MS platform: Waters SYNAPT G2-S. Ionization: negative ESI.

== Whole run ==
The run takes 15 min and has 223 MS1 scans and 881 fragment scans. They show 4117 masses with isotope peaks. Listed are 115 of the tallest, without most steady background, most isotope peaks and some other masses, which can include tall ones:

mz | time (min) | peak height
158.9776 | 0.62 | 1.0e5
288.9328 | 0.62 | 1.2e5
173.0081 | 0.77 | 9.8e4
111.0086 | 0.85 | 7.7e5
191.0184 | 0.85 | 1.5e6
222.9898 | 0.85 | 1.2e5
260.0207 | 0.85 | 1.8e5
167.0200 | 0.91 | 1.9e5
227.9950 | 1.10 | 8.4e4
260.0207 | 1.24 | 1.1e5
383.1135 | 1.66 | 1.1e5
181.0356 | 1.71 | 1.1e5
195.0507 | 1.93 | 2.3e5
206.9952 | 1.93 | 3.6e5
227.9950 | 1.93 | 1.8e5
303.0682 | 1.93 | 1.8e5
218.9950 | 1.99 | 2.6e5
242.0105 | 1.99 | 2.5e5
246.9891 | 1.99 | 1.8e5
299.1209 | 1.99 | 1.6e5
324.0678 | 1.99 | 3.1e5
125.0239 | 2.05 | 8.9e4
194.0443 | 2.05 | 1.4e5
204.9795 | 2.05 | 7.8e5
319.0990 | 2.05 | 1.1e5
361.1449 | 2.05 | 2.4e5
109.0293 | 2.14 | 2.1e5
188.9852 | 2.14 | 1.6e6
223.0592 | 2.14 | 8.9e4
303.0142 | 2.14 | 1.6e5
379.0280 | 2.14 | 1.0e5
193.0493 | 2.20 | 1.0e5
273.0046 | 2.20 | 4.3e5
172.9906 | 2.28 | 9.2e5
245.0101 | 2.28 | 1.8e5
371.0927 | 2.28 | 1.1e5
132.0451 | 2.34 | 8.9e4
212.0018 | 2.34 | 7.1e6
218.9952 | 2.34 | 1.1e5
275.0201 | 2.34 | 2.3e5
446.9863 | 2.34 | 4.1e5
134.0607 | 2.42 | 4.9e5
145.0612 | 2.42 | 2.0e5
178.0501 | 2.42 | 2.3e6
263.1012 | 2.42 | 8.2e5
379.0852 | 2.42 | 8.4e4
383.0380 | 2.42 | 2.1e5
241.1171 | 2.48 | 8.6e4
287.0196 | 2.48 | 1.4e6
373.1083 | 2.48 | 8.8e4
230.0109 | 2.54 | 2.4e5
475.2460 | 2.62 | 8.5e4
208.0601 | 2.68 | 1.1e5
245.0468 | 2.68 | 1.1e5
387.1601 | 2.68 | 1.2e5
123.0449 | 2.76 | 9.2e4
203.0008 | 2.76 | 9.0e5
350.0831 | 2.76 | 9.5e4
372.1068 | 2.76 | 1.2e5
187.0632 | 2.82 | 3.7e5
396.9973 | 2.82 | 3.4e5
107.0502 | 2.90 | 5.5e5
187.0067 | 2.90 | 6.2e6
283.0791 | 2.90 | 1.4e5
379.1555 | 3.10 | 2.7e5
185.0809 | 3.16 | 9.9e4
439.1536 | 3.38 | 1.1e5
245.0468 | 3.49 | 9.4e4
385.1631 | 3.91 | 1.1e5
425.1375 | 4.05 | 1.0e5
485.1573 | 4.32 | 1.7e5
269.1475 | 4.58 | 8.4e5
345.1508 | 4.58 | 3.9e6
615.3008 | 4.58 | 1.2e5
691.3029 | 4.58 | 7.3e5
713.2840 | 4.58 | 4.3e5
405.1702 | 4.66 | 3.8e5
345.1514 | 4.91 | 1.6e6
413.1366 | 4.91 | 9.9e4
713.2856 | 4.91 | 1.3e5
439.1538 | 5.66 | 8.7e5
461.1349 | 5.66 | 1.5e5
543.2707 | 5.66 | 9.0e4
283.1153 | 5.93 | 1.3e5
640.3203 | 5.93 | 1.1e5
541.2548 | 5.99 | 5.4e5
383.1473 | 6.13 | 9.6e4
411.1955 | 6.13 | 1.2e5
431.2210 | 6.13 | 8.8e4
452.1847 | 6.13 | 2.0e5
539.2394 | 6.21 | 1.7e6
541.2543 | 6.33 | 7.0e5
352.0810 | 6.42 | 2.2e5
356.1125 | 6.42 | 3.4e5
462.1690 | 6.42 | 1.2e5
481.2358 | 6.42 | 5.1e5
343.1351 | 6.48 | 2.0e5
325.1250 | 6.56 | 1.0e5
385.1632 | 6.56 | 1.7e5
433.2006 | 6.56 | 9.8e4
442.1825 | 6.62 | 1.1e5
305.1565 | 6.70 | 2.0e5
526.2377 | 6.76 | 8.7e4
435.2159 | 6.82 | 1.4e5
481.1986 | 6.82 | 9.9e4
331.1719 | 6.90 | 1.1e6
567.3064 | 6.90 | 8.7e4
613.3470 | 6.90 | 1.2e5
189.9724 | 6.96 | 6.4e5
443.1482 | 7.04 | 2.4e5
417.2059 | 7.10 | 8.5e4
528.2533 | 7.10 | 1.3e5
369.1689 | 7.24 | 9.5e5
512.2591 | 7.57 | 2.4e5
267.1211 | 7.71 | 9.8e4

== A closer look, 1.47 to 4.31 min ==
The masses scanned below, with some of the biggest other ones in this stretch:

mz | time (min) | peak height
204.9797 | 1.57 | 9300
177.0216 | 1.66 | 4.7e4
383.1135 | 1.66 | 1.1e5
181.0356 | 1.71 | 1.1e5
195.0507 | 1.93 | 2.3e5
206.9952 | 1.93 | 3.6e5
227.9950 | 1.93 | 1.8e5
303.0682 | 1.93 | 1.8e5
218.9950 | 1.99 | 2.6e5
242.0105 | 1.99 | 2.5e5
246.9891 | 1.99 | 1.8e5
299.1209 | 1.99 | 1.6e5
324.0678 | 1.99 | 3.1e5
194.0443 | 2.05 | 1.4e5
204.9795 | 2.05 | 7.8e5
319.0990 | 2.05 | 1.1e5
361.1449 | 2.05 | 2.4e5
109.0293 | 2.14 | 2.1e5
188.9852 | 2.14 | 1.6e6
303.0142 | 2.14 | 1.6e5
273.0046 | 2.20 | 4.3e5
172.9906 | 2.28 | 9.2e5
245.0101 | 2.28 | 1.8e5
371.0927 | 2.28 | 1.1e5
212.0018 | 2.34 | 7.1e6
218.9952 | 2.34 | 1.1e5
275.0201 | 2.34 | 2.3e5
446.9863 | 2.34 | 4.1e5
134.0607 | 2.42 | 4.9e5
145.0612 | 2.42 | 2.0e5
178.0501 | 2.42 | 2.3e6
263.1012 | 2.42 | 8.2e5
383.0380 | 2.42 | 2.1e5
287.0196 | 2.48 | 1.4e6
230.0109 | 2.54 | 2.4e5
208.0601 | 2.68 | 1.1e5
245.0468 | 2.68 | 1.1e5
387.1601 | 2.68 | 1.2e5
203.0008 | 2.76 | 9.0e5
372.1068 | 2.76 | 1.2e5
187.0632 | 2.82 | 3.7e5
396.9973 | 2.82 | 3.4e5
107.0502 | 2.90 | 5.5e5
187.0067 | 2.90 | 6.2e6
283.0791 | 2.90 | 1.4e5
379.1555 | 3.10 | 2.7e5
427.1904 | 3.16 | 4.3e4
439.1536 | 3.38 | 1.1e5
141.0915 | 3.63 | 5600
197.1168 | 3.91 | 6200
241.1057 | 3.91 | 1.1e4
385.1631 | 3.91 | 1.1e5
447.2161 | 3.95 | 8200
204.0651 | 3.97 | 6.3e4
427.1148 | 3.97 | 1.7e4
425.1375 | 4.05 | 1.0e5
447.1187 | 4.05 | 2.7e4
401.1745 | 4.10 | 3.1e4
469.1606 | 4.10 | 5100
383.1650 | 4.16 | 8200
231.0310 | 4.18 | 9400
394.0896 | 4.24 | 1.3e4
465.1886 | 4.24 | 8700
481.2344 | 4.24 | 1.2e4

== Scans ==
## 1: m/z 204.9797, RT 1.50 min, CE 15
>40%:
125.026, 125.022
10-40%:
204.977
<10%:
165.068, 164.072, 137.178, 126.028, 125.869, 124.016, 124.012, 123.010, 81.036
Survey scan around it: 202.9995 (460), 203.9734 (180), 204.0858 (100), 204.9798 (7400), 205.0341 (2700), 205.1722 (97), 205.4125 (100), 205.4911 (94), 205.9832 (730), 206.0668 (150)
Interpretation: Ion C6H5O6S-, likely [M-H]- of C6H6O6S; structure open. (p = 0.93). Likely class: Organic sulfuric acids and derivatives. A better scan would help confirm this.
Fragment ions:
- 125.026 C6H5O3- (SO3 lost)
Possible structures for C6H6O6S [M-H]- (probability):
- Pyrogallol-2-O-sulfate, O=S(=O)(O)Oc1c(O)cccc1O, p=0.06
- 4-hydroxycatechol sulfate, O=S(=O)(O)Oc1cc(O)ccc1O, p=0.06
- Pyrogallol-1-O-sulphate, O=S(=O)(O)Oc1cccc(O)c1O, p=0.04
- (3,4-dihydroxyphenyl) hydrogen sulfate, O=S(=O)(O)Oc1ccc(O)c(O)c1 (in silico), p=0.03
- none of these, p=0.81

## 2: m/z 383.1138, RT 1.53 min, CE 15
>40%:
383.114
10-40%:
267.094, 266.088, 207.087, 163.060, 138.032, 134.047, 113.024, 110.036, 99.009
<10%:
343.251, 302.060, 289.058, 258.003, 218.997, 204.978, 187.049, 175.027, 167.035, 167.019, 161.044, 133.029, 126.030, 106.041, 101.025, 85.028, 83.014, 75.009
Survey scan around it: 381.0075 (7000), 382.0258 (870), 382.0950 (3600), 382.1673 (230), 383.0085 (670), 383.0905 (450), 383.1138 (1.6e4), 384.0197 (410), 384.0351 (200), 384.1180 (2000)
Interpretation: Tentative composition C21H19O7-. A better scan would help confirm this.

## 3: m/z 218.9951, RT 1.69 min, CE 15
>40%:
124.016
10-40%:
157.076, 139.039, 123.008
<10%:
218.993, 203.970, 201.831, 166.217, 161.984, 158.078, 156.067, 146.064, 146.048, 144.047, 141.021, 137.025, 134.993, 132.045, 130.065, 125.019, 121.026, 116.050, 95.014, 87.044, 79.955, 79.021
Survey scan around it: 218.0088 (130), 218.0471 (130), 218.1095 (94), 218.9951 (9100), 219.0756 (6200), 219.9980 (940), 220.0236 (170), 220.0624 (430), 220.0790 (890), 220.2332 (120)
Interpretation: Ion C7H7O6S-, likely [M-H]- of C7H8O6S; structure open. (p = 0.85). Likely class: Organic sulfuric acids and derivatives.
Fragment ions:
- 95.014 C5H3O2- (C2H4O4S lost)
- 139.039 C7H7O3- (SO3 lost)
Possible structures for C7H8O6S [M-H]- (probability):
- Methylpyrogallol sulfate 1, COc1cccc(O)c1OS(=O)(=O)O, p=0.05
- Methylpyrogallol sulfate 2, COc1cccc(OS(=O)(=O)O)c1O, p=0.05
- 2-methylpyrogallol sulfate, COc1c(O)cccc1OS(=O)(=O)O, p=0.05
- none of these, p=0.85

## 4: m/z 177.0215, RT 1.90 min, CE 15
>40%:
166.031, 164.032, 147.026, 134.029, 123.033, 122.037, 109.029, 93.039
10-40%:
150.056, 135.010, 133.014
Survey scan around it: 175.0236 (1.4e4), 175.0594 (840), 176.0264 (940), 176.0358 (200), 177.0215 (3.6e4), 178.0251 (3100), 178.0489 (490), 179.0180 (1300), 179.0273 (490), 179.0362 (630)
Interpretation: Tentative composition C6H7O6-. What was isolated is the M+2 isotope of that ion.

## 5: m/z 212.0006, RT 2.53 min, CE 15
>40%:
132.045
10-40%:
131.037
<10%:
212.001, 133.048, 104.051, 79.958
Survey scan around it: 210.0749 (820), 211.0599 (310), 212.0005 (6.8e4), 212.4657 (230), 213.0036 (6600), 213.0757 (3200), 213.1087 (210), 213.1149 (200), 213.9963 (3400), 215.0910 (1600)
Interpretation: [M-H]- of C8H7NO4S; best candidate, uncertain: Indoxyl sulfate, O=S(=O)(O)Oc1c[nH]c2ccccc12. (p = 0.56).
Fragment ions:
- 104.051 C7H6N- (CO4S lost)
- 132.045 C8H6NO- (SO3 lost)
- 212.001 precursor
Possible structures for C8H7NO4S [M-H]- (probability):
- Indoxyl sulfate, O=S(=O)(O)Oc1c[nH]c2ccccc12, p=0.56
- none of these, p=0.44

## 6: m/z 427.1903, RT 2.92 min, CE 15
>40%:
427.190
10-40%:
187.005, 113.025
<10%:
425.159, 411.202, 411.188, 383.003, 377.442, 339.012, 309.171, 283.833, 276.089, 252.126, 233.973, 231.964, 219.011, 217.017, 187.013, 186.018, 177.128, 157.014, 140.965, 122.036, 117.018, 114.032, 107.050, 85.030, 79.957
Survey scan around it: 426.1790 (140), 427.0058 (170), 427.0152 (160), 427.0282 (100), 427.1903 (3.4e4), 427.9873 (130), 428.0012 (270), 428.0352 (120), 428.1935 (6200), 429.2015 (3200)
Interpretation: Unknown.

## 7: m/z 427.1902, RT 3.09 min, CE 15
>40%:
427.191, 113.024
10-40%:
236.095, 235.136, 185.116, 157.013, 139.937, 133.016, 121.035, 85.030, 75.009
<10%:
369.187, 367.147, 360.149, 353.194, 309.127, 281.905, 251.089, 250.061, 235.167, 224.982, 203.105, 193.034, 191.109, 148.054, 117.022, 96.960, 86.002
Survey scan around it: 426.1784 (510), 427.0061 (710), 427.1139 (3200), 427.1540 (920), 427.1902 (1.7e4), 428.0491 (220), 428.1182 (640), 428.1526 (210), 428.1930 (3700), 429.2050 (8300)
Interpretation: No annotation.

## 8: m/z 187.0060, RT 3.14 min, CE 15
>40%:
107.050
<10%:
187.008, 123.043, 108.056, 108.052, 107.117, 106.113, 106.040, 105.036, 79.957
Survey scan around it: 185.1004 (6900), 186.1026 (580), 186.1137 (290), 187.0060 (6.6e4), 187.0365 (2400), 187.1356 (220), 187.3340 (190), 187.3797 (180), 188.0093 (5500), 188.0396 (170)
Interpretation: [M-H]- of C7H8O4S; best candidate, uncertain: p-Cresol sulfate, Cc1ccc(OS(=O)(=O)O)cc1. (p = 0.59).
Fragment ions:
- 105.036 C7H5O- (H2O3S lost)
- 107.050 C7H7O- (SO3 lost)
- 187.008 precursor
Possible structures for C7H8O4S [M-H]- (probability):
- p-Cresol sulfate, Cc1ccc(OS(=O)(=O)O)cc1, p=0.59
- none of these, p=0.41

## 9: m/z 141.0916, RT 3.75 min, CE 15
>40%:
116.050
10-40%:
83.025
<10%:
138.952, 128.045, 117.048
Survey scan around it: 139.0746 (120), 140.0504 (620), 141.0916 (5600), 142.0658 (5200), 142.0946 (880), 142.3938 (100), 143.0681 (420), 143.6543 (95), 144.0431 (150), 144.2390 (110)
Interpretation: Tentative composition C8H13O2-.

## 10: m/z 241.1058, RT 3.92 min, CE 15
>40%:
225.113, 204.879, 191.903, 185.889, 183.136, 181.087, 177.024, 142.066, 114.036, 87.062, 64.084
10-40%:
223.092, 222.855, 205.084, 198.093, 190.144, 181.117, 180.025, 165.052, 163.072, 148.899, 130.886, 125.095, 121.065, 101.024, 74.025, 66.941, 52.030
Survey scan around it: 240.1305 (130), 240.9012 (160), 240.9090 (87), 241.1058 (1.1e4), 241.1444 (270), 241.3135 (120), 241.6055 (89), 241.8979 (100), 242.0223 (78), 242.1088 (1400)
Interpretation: Tentative composition C12H17O5-. A better scan would help confirm this. Much of the strong signal is not assigned to this ion.

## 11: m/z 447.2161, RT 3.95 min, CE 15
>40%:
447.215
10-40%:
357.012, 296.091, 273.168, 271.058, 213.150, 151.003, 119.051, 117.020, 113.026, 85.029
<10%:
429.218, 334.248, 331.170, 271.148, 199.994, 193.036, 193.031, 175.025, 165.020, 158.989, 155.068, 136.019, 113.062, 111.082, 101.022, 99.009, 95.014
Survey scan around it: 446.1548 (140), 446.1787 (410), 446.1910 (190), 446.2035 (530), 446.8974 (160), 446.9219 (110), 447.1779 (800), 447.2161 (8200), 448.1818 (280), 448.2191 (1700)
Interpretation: Tentative formulas, best first: C20H35N2O7S-, score 0.11.

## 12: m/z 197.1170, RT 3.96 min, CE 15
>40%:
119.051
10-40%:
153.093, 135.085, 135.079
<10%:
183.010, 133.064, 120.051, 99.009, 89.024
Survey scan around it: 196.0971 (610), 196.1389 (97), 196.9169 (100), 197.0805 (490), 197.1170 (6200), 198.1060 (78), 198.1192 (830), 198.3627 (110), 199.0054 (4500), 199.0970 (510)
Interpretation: Tentative composition C11H17O3-. A better scan would help confirm this. (p = 0.79).
Fragment ions:
- 89.024 C3H5O3- (C8H12 lost)
- 99.009 C4H3O3- (C7H14 lost)
- 119.051 C8H7O-
- 153.093 C9H13O2- (C2H4O lost)

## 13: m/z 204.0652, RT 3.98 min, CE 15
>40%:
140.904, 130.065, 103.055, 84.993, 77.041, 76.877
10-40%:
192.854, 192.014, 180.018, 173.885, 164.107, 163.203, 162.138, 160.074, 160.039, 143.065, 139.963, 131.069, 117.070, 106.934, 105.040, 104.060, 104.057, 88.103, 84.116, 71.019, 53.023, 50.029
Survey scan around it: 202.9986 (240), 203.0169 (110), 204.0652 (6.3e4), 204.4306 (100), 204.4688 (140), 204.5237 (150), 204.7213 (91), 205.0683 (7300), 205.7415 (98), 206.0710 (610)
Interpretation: The ion is C11H10NO3-. A better scan would help confirm this. Much of the strong signal is not assigned to this ion.

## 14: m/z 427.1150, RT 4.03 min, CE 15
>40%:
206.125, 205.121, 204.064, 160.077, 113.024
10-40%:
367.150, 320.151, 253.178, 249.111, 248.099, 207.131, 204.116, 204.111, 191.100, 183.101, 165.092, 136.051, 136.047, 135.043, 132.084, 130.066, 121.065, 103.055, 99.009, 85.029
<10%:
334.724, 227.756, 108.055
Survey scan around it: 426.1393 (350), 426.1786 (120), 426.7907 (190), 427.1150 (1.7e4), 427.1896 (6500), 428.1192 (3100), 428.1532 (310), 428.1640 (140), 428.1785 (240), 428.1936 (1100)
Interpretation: Unassigned.

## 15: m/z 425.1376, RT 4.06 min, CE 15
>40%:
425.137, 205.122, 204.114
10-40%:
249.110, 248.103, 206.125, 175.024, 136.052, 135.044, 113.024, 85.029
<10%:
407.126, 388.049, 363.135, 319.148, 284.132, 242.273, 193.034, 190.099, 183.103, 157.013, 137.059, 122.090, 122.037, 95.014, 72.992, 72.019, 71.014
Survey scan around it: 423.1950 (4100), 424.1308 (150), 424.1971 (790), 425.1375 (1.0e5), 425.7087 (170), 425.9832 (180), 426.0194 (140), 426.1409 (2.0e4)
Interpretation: No confident match or formula.

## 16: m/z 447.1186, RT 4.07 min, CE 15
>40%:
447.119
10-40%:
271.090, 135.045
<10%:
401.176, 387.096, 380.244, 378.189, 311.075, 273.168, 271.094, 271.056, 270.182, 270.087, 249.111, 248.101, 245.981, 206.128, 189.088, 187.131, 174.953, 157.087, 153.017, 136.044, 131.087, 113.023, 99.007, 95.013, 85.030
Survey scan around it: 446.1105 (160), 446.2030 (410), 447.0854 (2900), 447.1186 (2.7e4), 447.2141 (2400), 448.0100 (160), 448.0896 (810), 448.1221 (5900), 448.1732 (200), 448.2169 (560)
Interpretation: Tentative formulas, best first: C16H23N4O9S-, score 0.13. Precursor loses C2H4O2 to 387.096.

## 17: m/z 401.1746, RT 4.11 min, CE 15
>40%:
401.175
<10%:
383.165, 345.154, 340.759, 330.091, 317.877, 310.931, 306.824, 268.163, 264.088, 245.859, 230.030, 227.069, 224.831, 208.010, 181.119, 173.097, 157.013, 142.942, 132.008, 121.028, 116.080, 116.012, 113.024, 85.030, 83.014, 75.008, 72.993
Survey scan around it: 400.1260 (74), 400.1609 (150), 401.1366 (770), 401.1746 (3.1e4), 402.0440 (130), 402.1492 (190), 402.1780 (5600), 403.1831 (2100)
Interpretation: Tentative formulas, best first: C18H29N2O6S-, score 0.20. Precursor loses H2O to 383.165.

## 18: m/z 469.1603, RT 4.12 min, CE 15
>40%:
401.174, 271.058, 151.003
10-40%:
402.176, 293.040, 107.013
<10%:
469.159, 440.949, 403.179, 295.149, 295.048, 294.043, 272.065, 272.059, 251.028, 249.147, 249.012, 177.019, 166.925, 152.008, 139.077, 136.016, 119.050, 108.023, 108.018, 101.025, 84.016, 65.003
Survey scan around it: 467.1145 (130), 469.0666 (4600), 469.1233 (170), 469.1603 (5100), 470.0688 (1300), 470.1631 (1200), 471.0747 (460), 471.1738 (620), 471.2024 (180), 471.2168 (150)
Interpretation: Tentative formulas, best first: C24H25N2O8-, score 0.15. The spectrum may be mixed.

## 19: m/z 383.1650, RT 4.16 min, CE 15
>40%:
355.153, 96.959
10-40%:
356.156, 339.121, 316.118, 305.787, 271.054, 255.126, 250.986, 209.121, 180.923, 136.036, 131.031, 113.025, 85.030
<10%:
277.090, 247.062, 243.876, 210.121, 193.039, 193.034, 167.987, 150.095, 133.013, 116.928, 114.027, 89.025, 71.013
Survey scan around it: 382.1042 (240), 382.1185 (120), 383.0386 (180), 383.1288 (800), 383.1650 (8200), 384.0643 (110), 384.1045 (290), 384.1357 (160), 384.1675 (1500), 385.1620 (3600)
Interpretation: No annotation.

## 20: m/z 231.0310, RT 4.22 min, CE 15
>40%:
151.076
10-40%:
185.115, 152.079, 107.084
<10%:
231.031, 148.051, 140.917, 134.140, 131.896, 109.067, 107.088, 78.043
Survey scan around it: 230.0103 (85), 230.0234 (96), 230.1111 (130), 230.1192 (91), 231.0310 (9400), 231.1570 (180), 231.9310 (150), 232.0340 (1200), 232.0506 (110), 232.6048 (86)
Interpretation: Ion C9H11O5S-, likely [M-H]- of C9H12O5S; structure open. A better scan would help confirm this. (p = 0.79).
Fragment ions:
- 151.076 C9H11O2- (SO3 lost)
- 231.031 precursor

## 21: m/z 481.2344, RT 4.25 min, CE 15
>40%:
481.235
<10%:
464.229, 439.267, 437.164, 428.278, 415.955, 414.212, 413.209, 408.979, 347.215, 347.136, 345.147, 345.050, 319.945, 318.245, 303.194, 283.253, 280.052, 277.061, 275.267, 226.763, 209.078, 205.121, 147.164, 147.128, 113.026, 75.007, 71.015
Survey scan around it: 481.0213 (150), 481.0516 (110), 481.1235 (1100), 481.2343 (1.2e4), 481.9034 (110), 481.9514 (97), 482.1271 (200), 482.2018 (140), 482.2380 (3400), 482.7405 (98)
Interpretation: No annotation.

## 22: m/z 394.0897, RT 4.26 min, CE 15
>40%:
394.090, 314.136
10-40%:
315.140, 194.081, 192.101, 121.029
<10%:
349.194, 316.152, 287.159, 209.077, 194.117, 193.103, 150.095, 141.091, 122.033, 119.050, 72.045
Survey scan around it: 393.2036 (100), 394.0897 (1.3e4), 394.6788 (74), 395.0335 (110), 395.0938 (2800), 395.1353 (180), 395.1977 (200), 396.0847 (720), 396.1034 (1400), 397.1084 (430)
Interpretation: Tentative formulas, best first: C17H20N3O4S2-, score 0.40. Precursor loses SO3 to 314.136.

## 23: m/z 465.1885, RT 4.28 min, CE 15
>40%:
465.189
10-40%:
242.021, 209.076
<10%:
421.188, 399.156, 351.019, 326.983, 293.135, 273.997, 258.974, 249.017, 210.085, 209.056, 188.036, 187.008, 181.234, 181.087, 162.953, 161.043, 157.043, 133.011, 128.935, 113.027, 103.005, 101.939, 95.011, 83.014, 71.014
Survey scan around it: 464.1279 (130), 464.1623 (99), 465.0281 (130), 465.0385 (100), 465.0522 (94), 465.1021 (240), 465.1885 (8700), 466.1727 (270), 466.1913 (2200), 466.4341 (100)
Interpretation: No annotation.

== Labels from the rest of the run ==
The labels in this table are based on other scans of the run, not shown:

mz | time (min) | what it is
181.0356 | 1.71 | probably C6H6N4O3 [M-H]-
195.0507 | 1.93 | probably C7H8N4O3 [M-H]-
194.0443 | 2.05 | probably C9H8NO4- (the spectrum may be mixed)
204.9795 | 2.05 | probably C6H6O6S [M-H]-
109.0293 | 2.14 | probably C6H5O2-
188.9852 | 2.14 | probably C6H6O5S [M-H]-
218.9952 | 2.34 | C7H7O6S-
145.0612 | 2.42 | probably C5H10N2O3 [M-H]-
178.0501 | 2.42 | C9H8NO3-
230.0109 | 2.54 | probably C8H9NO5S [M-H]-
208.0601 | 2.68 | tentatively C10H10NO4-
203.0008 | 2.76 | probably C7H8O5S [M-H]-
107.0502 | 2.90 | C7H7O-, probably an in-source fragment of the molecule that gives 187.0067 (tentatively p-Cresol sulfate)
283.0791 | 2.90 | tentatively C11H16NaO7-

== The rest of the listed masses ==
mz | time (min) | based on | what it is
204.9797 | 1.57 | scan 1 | probably C6H6O6S [M-H]-
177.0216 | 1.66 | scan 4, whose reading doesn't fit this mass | unknown
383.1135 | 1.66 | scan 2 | tentatively C21H19O7-
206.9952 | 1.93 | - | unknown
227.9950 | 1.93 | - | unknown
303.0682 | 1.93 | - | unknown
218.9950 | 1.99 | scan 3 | probably C7H8O6S [M-H]-
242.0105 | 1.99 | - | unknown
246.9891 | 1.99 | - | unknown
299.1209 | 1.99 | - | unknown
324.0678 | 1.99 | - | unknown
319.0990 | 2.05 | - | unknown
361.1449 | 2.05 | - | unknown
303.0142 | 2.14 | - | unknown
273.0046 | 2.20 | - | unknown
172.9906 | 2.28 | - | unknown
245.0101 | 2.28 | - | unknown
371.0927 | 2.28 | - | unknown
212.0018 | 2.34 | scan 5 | tentatively Indoxyl sulfate, C8H7NO4S [M-H]-
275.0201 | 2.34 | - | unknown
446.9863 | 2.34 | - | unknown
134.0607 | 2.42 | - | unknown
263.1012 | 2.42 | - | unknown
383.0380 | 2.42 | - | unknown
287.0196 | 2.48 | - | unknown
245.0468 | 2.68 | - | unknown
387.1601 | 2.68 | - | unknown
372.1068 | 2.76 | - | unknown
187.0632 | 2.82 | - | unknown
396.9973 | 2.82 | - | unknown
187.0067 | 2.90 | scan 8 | tentatively p-Cresol sulfate, C7H8O4S [M-H]-
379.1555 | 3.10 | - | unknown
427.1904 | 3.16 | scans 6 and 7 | unknown
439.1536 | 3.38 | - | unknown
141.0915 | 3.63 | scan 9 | tentatively C8H13O2-
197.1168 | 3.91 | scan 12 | tentatively C11H17O3-
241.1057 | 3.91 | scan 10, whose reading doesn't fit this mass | unknown
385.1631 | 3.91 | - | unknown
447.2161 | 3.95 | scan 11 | unknown
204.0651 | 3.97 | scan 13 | probably C11H10NO3- (the spectrum may be mixed)
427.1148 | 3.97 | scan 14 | unknown
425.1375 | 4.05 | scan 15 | unknown
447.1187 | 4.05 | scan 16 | unknown
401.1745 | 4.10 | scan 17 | unknown
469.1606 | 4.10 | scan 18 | unknown
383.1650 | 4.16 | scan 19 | unknown
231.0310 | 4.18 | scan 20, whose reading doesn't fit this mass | unknown
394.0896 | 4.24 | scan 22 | unknown
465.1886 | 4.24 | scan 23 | unknown
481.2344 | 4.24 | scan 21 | unknown

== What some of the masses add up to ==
- At 2.90 min, 2 masses probably come from one molecule, tentatively p-Cresol sulfate (C7H8O4S): 187.0067 [M-H]- and 107.0502 fragment.